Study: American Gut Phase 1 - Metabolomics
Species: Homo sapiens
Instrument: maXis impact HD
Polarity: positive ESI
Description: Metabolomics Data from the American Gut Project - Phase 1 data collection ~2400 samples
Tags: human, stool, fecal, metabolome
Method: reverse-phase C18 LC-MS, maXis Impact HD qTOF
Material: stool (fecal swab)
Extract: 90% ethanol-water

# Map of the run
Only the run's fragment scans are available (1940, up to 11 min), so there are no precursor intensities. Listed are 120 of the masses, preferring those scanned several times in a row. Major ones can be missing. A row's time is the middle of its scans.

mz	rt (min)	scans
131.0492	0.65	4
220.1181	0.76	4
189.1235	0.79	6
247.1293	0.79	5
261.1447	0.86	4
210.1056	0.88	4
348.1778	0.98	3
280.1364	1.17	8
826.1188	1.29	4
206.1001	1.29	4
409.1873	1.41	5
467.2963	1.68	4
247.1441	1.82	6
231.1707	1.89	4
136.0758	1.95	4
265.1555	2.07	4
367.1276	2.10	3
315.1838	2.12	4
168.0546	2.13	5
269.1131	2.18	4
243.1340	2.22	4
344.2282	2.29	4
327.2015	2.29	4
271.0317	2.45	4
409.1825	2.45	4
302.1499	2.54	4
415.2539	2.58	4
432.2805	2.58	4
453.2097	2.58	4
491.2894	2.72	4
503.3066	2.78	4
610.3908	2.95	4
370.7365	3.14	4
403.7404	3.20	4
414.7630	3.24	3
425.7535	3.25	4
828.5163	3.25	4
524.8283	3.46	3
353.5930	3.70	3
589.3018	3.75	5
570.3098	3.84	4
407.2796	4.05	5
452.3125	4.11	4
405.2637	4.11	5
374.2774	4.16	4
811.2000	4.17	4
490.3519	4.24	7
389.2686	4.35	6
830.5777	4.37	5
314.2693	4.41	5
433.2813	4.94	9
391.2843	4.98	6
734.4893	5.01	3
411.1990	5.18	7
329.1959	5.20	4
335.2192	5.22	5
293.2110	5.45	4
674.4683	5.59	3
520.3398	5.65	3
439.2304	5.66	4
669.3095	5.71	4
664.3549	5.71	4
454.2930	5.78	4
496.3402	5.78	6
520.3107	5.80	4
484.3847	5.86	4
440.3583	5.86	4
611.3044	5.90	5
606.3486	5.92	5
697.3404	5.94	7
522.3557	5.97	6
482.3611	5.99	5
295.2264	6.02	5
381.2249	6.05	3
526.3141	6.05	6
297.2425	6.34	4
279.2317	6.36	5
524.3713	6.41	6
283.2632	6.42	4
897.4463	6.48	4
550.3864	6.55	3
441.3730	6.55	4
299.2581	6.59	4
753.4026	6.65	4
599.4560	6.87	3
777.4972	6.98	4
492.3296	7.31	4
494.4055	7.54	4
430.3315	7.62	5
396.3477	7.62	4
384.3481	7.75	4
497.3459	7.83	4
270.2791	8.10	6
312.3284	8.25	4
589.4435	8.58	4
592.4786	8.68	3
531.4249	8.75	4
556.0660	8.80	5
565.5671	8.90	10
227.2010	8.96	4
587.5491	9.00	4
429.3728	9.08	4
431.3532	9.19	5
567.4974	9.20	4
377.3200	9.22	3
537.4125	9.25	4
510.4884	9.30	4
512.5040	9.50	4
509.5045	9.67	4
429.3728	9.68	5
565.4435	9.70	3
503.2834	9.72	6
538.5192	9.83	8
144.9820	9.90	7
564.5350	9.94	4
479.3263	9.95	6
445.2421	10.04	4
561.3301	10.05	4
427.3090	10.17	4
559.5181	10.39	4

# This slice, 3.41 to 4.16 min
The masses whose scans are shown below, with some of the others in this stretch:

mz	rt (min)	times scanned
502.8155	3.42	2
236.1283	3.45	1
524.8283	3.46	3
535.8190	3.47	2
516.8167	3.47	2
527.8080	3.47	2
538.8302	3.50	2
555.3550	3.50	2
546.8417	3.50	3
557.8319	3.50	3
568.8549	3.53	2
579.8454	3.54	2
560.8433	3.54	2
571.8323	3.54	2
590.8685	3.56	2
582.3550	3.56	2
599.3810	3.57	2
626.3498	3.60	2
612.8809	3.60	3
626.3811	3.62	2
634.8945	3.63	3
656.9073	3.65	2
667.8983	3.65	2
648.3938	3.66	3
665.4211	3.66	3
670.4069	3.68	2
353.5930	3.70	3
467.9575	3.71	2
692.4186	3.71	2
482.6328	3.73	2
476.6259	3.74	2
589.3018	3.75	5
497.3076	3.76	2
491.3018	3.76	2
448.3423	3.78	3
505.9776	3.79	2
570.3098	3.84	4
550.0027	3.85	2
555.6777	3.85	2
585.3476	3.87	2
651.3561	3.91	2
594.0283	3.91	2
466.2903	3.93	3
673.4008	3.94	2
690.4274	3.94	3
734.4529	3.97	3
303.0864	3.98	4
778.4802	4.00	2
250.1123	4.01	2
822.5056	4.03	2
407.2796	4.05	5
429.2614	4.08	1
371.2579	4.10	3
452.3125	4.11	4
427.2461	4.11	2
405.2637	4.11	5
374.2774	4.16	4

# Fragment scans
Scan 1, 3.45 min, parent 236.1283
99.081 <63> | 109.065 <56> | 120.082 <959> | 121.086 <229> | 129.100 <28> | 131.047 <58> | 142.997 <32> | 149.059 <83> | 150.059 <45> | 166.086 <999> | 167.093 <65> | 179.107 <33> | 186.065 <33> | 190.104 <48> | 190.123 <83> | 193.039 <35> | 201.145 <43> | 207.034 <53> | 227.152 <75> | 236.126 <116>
Best ion formula, uncertain: C13H18NO3+. Confidence 0.79. Likely class: Carboxylic acids and derivatives. This scan alone may not settle the call.
Annotated peaks:
m/z 99.081 C6H11O+
m/z 109.065 C7H9O+
m/z 120.082 C8H10N+
m/z 149.059 C9H9O2+
m/z 166.086 C9H12NO2+
m/z 190.123 C12H16NO+
m/z 236.126 C13H18NO3+ (precursor)
Possible structures for C13H17NO3 [M+H]+ (probability):
2-(2-methylpropanoylamino)-3-phenylpropanoic acid, CC(C)C(=O)NC(Cc1ccccc1)C(=O)O: 0.21
Phe-C4:0, CCCC(=O)NC(Cc1ccccc1)C(=O)O: 0.12
not listed: 0.67

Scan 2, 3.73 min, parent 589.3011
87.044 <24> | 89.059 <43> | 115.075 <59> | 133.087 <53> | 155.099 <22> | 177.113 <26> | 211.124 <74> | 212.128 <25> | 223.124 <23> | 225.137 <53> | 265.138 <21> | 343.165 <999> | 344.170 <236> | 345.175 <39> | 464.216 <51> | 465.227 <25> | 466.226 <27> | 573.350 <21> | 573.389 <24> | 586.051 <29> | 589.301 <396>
[M+H]+ of C33H40N4O6; best candidate, uncertain: C=CC1=C(C)C(CC2=NC(=Cc3[nH]c(CC4NC(=O)C(C)=C4CC)c(C)c3CCC(=O)O)C(CCC(=O)O)=C2C)NC1=O. Confidence 0.50. Likely class: Tetrapyrroles and derivatives.
Annotated peaks:
m/z 115.075 C6H11O2+
m/z 211.124 C14H15N2+
m/z 343.165 C19H23N2O4+
m/z 464.216 C26H30N3O5+
m/z 589.301 C33H41N4O6+ (precursor)
Possible structures for C33H40N4O6 [M+H]+ (probability):
C=CC1=C(C)C(CC2=NC(=Cc3[nH]c(CC4NC(=O)C(C)=C4CC)c(C)c3CCC(=O)O)C(CCC(=O)O)=C2C)NC1=O: 0.50
C=CC1=C(C)C(=O)NC1CC1=NC(=Cc2[nH]c(CC3NC(=O)C(CC)=C3C)c(C)c2CCC(=O)O)C(CCC(=O)O)=C1C: 0.03
not listed: 0.47

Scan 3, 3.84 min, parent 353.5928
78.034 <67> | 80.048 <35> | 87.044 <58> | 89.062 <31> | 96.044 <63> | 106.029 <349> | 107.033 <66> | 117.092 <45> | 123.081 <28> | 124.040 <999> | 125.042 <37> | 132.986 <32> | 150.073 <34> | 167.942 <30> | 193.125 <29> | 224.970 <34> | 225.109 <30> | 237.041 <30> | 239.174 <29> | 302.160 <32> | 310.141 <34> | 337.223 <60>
Fragments with one fitting formula: 96.044 C5H6NO+, 87.044 C4H7O2+, 78.034 C5H4N+. No formula scored well. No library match.

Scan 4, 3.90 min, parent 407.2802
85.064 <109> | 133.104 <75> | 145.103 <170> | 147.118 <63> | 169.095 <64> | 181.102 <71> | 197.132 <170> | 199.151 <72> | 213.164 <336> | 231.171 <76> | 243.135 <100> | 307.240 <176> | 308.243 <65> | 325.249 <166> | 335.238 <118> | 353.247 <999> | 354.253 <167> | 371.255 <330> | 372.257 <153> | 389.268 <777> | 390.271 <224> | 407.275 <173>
The ion is C24H39O5+. This scan alone may not settle the call. Confidence 0.97.
Annotated peaks:
m/z 147.118 C11H15+
m/z 181.102 C14H13+
m/z 197.132 C15H17+
m/z 213.164 C16H21+
m/z 307.240 C23H31+
m/z 335.238 C24H31O+
m/z 353.247 C24H33O2+
m/z 389.268 C24H37O4+
m/z 407.275 C24H39O5+ (precursor)
Possible structures for C24H38O5 [M+H]+ (probability):
3-alpha-7-beta-12-keto, CC(CCC(=O)O)C1CCC2C3C(O)CC4CC(O)CCC4(C)C3CC(=O)C12C: 0.10
3alpha,12beta-Dihydroxy-11-oxo-5beta-cholan-24-oic Acid, CC(CCC(=O)O)C1CCC2C3CCC4CC(O)CCC4(C)C3C(=O)C(O)C12C: 0.06
CC1CC(=O)C(C)(CCC(=O)O)C2CCC3(C)C(C(C)CCC(=O)O)CCC3C12: 0.04
7-Ketodeoxycholic acid, CC(CCC(=O)O)C1CCC2C3C(=O)CC4CC(O)CCC4(C)C3CC(O)C12C: 0.04
not listed: 0.76

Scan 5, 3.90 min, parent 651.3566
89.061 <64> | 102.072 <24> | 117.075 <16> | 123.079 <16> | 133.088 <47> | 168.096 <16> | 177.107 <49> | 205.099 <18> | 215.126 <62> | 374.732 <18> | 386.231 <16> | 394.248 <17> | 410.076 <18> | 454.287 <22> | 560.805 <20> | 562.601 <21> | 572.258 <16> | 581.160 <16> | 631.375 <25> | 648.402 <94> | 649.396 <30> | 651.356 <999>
The ion is C29H56NaO14+. Another ion of the same compound would help confirm this.

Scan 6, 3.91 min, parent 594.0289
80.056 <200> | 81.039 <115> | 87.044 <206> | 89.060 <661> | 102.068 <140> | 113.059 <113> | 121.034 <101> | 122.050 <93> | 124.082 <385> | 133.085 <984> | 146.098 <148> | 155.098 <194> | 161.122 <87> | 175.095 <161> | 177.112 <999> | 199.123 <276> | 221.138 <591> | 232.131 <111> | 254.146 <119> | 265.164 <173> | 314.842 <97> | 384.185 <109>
Best ion formula, uncertain: C25H20BrF3N3O4S+. Another ion of the same compound would help confirm this. Confidence 0.56.
Annotated peaks:
m/z 87.044 C4H7O2+
m/z 113.059 C6H9O2+
m/z 146.098 C7H13FNO+

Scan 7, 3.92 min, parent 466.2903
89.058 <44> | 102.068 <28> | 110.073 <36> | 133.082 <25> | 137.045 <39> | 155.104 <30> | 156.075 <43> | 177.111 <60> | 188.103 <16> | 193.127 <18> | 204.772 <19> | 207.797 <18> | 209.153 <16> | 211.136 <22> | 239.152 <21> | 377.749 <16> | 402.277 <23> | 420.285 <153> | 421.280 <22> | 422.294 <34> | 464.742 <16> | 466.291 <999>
Precursor loses CH2O2 to 420.285. No formula scored well. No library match.

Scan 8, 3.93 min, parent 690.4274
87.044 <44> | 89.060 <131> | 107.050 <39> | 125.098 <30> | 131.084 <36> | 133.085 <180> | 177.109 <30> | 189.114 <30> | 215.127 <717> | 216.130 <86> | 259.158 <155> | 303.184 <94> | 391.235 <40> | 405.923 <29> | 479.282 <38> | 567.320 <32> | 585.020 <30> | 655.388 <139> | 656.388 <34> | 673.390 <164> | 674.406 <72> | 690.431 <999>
Likely formula C31H60O15 ([M+NH4]+, ion C31H64NO15+). Confidence 0.89.
Annotated peaks:
m/z 87.044 C4H7O2+
m/z 89.060 C4H9O2+
m/z 107.050 C7H7O+
m/z 133.085 C6H13O3+
m/z 215.127 C11H19O4+
m/z 303.184 C18H25NO3+•
m/z 655.388 C31H59O14+
m/z 656.388 C30H58NO14+
m/z 690.431 C31H64NO15+ (precursor)
Possible structures for C31H60O15 [M+NH4]+ (probability):
O=C(O)CCCCCCCC(=O)OCCOCCOCCOCCOCCOCCOCCOCCOCCOCCOCCO (in silico): 0.19
not listed: 0.81

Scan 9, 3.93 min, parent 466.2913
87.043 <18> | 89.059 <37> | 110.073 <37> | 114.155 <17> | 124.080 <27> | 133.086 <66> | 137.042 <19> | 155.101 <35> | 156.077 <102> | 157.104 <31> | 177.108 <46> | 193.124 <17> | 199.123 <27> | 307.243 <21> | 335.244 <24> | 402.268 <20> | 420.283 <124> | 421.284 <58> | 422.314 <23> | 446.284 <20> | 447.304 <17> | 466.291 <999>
Best ion formula, uncertain: C27H41NNaO4+. Another ion of the same compound would help confirm this.

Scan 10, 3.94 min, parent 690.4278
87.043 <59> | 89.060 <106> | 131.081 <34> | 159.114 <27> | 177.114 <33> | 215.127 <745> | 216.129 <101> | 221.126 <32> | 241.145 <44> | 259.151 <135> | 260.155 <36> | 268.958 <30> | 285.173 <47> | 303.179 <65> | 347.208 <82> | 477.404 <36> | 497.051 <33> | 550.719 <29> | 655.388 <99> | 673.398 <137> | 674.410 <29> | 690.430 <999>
Likely formula C31H60O15 ([M+NH4]+, ion C31H64NO15+). Confidence 0.89.
Annotated peaks:
m/z 89.060 C4H9O2+
m/z 215.127 C11H19O4+
m/z 347.208 C17H31O7+
m/z 655.388 C31H59O14+
m/z 673.398 C31H61O15+
m/z 690.430 C31H64NO15+ (precursor)
Possible structures for C31H60O15 [M+NH4]+ (probability):
O=C(O)CCCCCCCC(=O)OCCOCCOCCOCCOCCOCCOCCOCCOCCOCCOCCO (in silico): 0.19
not listed: 0.81

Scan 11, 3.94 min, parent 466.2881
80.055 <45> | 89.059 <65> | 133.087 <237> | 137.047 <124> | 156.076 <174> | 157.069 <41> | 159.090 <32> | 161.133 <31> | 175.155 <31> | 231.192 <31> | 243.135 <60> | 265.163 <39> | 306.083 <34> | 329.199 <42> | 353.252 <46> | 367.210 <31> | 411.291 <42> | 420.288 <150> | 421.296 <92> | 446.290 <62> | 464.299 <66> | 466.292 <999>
Fragments with one fitting formula: 161.133 C12H17+, 156.076 C6H10N3O2+, 89.059 C4H9O2+. Often a marker: 89.059 (polyethylene glycol unit); isomers are possible. No formula scored well. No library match.

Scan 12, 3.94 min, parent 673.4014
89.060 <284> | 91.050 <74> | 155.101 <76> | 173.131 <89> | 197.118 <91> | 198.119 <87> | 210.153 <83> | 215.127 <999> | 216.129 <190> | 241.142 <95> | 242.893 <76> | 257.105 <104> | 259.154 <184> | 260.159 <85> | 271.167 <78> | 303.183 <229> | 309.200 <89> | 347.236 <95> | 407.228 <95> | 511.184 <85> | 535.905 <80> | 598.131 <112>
Elutes with scan 8, and together they fit one molecule, C31H60O15, as [M+NH4]+ there and [M+H]+ here. That would make the ion C31H61O15+.
Annotated peaks:
m/z 89.060 C4H9O2+
m/z 197.118 C11H17O3+
m/z 215.127 C11H19O4+
m/z 259.154 C13H23O5+
m/z 347.236 C25H31O+
m/z 407.228 C19H35O9+
Possible structures for C31H60O15 [M+H]+ (probability):
C#CCOCCOCCOCCOCCOCCOCCOCCOCCOCCOCCOCCOCCOCCOCCO: 0.10
not listed: 0.90

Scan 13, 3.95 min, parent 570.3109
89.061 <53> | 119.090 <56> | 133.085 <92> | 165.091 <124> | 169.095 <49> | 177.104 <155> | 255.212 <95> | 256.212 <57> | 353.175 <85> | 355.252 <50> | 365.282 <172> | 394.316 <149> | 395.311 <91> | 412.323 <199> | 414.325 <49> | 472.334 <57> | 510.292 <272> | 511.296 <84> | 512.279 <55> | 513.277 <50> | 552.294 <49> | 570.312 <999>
Best ion formula, uncertain: C29H48NO8S+. This scan alone may not settle the call.

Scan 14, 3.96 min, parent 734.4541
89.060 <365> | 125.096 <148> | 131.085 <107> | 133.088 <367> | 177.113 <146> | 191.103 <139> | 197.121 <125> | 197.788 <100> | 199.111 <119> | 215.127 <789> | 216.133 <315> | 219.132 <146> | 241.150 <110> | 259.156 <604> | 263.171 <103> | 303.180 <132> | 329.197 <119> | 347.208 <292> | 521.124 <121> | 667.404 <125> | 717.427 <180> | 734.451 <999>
The ion is C33H68NO16+. This scan alone may not settle the call.

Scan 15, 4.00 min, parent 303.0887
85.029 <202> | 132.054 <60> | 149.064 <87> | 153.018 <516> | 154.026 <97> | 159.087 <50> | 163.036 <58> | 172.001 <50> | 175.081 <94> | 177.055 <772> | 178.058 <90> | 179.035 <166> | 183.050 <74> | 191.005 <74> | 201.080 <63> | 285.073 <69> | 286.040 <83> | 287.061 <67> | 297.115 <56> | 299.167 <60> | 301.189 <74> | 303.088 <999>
Fragments with one fitting formula: 85.029 C4H5O2+. No formula scored well. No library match.

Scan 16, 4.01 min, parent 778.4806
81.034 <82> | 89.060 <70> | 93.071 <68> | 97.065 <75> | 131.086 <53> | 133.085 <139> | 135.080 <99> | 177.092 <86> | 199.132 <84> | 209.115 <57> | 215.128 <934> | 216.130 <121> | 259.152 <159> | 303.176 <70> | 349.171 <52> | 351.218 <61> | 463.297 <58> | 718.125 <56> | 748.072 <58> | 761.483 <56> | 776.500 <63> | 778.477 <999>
Likely formula C35H68O17 ([M+NH4]+, ion C35H72NO17+). This scan alone may not settle the call. Confidence 0.88.
Annotated peaks:
m/z 81.034 C5H5O+
m/z 89.060 C4H9O2+
m/z 93.071 C7H9+
m/z 97.065 C6H9O+
m/z 131.086 C10H11+
m/z 133.085 C6H13O3+
m/z 135.080 C9H11O+
m/z 177.092 C11H13O2+
m/z 199.132 C11H19O3+
m/z 215.128 C11H19O4+
m/z 351.218 C20H31O5+
m/z 778.477 C35H72NO17+ (precursor)
Possible structures for C35H68O17 [M+NH4]+ (probability):
O=C(O)CCCCCCCC(=O)OCCOCCOCCOCCOCCOCCOCCOCCOCCOCCOCCOCCOCCO (in silico): 0.16
not listed: 0.84

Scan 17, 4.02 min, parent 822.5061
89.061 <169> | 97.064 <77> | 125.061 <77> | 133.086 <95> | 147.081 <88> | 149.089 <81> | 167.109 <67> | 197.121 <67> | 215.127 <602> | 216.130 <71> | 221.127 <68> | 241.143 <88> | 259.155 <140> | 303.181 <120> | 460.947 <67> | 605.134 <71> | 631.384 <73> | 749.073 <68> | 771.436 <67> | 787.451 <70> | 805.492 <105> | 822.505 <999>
The ion is C37H76NO18+. This scan alone may not settle the call.

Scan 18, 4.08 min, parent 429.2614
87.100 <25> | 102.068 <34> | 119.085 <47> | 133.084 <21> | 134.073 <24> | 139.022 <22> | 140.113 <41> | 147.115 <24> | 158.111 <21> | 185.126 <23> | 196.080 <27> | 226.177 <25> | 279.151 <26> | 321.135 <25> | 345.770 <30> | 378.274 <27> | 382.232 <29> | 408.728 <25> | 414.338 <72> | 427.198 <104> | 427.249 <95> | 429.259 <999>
The ion is C24H38NaO5+. Another ion of the same compound would help confirm this.

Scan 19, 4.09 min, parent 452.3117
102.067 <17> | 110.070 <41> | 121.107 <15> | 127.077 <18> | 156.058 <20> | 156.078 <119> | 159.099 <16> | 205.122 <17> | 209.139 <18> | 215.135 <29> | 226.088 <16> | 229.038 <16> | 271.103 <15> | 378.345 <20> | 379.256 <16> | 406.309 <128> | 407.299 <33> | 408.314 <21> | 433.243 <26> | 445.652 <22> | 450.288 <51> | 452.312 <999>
Best ion formula, uncertain: C24H42N3O5+.

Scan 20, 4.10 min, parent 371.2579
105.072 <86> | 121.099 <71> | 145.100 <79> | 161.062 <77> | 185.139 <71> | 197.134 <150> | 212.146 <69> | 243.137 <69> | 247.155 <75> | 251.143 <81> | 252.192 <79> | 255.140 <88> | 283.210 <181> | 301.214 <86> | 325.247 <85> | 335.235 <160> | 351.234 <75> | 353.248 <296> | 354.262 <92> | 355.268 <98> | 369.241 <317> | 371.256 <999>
The ion is C24H35O3+. Possibly formed in the source.

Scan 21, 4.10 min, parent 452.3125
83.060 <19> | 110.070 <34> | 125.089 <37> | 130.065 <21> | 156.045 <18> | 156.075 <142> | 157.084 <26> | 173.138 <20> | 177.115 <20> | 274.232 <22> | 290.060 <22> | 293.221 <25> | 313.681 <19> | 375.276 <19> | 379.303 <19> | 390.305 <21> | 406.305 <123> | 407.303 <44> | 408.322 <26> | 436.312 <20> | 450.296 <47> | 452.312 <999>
Best ion formula, uncertain: C27H43NNaO3+. Another ion of the same compound would help confirm this.

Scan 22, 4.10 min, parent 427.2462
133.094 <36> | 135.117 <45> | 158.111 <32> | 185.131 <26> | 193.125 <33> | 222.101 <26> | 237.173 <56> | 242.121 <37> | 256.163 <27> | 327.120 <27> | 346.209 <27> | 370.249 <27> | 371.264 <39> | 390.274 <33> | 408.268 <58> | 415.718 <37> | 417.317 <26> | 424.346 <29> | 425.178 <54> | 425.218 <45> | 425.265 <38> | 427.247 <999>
Best ion formula, uncertain: C24H36NaO5+. This scan alone may not settle the call.

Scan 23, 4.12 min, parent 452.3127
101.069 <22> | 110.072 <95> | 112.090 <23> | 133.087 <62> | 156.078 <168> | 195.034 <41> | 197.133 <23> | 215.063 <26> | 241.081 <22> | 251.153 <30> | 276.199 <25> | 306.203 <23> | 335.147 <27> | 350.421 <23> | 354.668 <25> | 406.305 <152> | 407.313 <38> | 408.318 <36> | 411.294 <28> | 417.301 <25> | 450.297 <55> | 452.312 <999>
Best ion formula, uncertain: C24H42N3O5+.

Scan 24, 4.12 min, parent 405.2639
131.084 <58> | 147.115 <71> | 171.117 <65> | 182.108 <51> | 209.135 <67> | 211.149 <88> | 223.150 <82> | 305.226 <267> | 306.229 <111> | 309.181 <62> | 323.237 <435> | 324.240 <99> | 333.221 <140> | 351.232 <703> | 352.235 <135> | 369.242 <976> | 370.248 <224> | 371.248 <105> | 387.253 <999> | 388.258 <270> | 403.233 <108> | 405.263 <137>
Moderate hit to 3a-7,12-diketo-cholanic-acid, CC(CCC(=O)O)C1CCC2C3C(=O)CC4CC(O)CCC4(C)C3CC(=O)C12C; C24H36O5 as [M+H]+. The formula is firmer than the structure. Compound class: Lipids and lipid-like molecules > Steroids and steroid derivatives.
Annotated peaks:
m/z 211.149 C16H19+
m/z 305.226 C23H29+
m/z 323.237 C23H31O+
m/z 333.221 C24H29O+
m/z 351.232 C24H31O2+
m/z 369.242 C24H33O3+
m/z 387.253 C24H35O4+
m/z 405.263 C24H37O5+ (precursor)

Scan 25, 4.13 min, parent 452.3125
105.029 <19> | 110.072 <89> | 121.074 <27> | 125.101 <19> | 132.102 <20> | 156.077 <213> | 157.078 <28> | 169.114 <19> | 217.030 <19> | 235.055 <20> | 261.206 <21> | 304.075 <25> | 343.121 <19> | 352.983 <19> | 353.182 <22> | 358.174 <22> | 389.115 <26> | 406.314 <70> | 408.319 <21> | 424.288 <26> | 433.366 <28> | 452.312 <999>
Best ion formula, uncertain: C24H42N3O5+. Confidence 0.58.
Annotated peaks:
m/z 105.029 C2H5N2O3+
m/z 110.072 C5H8N3+
m/z 132.102 C6H14NO2+
m/z 156.077 C6H10N3O2+
m/z 261.206 C14H29O4+
m/z 452.312 C24H42N3O5+ (precursor)
Possible structures for C24H41N3O5 [M+H]+ (probability):
O=C(O)CCCCCCCCCCCCCCCCC(=O)NC(Cc1cnc[nH]1)C(=O)O (in silico): 0.11
not listed: 0.89

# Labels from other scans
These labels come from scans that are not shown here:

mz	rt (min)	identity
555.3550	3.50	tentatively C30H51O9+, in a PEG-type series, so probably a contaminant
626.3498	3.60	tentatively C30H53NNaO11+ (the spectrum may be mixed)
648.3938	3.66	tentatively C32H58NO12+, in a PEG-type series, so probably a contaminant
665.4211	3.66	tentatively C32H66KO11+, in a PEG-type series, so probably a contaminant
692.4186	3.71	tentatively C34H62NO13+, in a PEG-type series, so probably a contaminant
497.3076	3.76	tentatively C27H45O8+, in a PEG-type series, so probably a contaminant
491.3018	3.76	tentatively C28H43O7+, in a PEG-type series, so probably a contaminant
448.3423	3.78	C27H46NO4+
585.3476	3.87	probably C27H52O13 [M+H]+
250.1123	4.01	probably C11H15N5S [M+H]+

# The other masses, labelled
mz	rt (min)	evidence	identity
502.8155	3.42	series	probably an ethoxylated polymer, in a series with steps of C2H4O
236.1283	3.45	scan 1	tentatively C13H18NO3+
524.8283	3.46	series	probably an ethoxylated polymer, in a series with steps of C2H4O
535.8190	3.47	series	probably an ethoxylated polymer, in a series with steps of C2H4O
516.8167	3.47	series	probably an ethoxylated polymer, in a series with steps of C2H4O
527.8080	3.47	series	probably an ethoxylated polymer, in a series with steps of C2H4O
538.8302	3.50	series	probably an ethoxylated polymer, in a series with steps of C2H4O
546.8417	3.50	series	probably an ethoxylated polymer, in a series with steps of C2H4O
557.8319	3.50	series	probably an ethoxylated polymer, in a series with steps of C2H4O
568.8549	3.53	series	probably an ethoxylated polymer, in a series with steps of C2H4O
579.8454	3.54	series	probably an ethoxylated polymer, in a series with steps of C2H4O
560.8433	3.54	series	probably an ethoxylated polymer, in a series with steps of C2H4O
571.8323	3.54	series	probably an ethoxylated polymer, in a series with steps of C2H4O
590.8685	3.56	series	probably an ethoxylated polymer, in a series with steps of C2H4O
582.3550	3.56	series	probably an ethoxylated polymer, in a series with steps of C2H4O
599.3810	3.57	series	probably an ethoxylated polymer, in a series with steps of C2H4O
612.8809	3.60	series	probably an ethoxylated polymer, in a series with steps of C2H4O
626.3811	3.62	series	probably an ethoxylated polymer, in a series with steps of C2H4O
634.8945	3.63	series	probably an ethoxylated polymer, in a series with steps of C2H4O
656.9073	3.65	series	probably an ethoxylated polymer, in a series with steps of C2H4O
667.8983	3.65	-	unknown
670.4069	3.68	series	probably an ethoxylated polymer, in a series with steps of C2H4O
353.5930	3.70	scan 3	unknown
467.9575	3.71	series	probably an ethoxylated polymer, in a series with steps of C2H4O
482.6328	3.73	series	probably an ethoxylated polymer, in a series with steps of C2H4O
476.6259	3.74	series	probably an ethoxylated polymer, in a series with steps of C2H4O
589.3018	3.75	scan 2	tentatively C=CC1=C(C)C(CC2=NC(=Cc3[nH]c(CC4NC(=O)C(C)=C4CC)c(C)c3CCC(=O)O)C(CCC(=O)O)=C2C)NC1=O, C33H40N4O6 [M+H]+
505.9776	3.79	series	probably an ethoxylated polymer, in a series with steps of C2H4O
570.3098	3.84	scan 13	tentatively C29H48NO8S+
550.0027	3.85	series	probably an ethoxylated polymer, in a series with steps of C2H4O
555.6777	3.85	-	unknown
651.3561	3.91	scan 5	probably C29H56NaO14+
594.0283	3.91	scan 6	tentatively C25H20BrF3N3O4S+
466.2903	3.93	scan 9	tentatively C27H41NNaO4+
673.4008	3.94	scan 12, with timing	probably [M+H]+ of the molecule that gives 690.4274 (C31H60O15)
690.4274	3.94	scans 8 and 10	probably C31H60O15 [M+NH4]+
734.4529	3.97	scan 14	probably C33H68NO16+
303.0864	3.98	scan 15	unknown
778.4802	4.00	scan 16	probably C35H68O17 [M+NH4]+
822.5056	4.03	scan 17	probably C37H76NO18+
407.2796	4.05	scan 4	probably C24H39O5+
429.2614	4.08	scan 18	probably C24H38NaO5+
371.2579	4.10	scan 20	probably C24H35O3+
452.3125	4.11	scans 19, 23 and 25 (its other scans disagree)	tentatively C24H42N3O5+
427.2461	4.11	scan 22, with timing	probably [M+Na]+ of the molecule that gives 405.2637 (tentatively 3a-7,12-diketo-cholanic-acid or an isomer)
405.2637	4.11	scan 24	tentatively 3a-7,12-diketo-cholanic-acid or an isomer, C24H36O5 [M+H]+
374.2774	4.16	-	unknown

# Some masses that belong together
- At 3.94 min, 2 masses probably come from one molecule, C31H60O15: 690.4274 [M+NH4]+ and 673.4008 [M+H]+.
- At 4.11 min, 2 masses probably come from one molecule, tentatively 3a-7,12-diketo-cholanic-acid or an isomer (C24H36O5): 405.2637 [M+H]+ and 427.2461 [M+Na]+.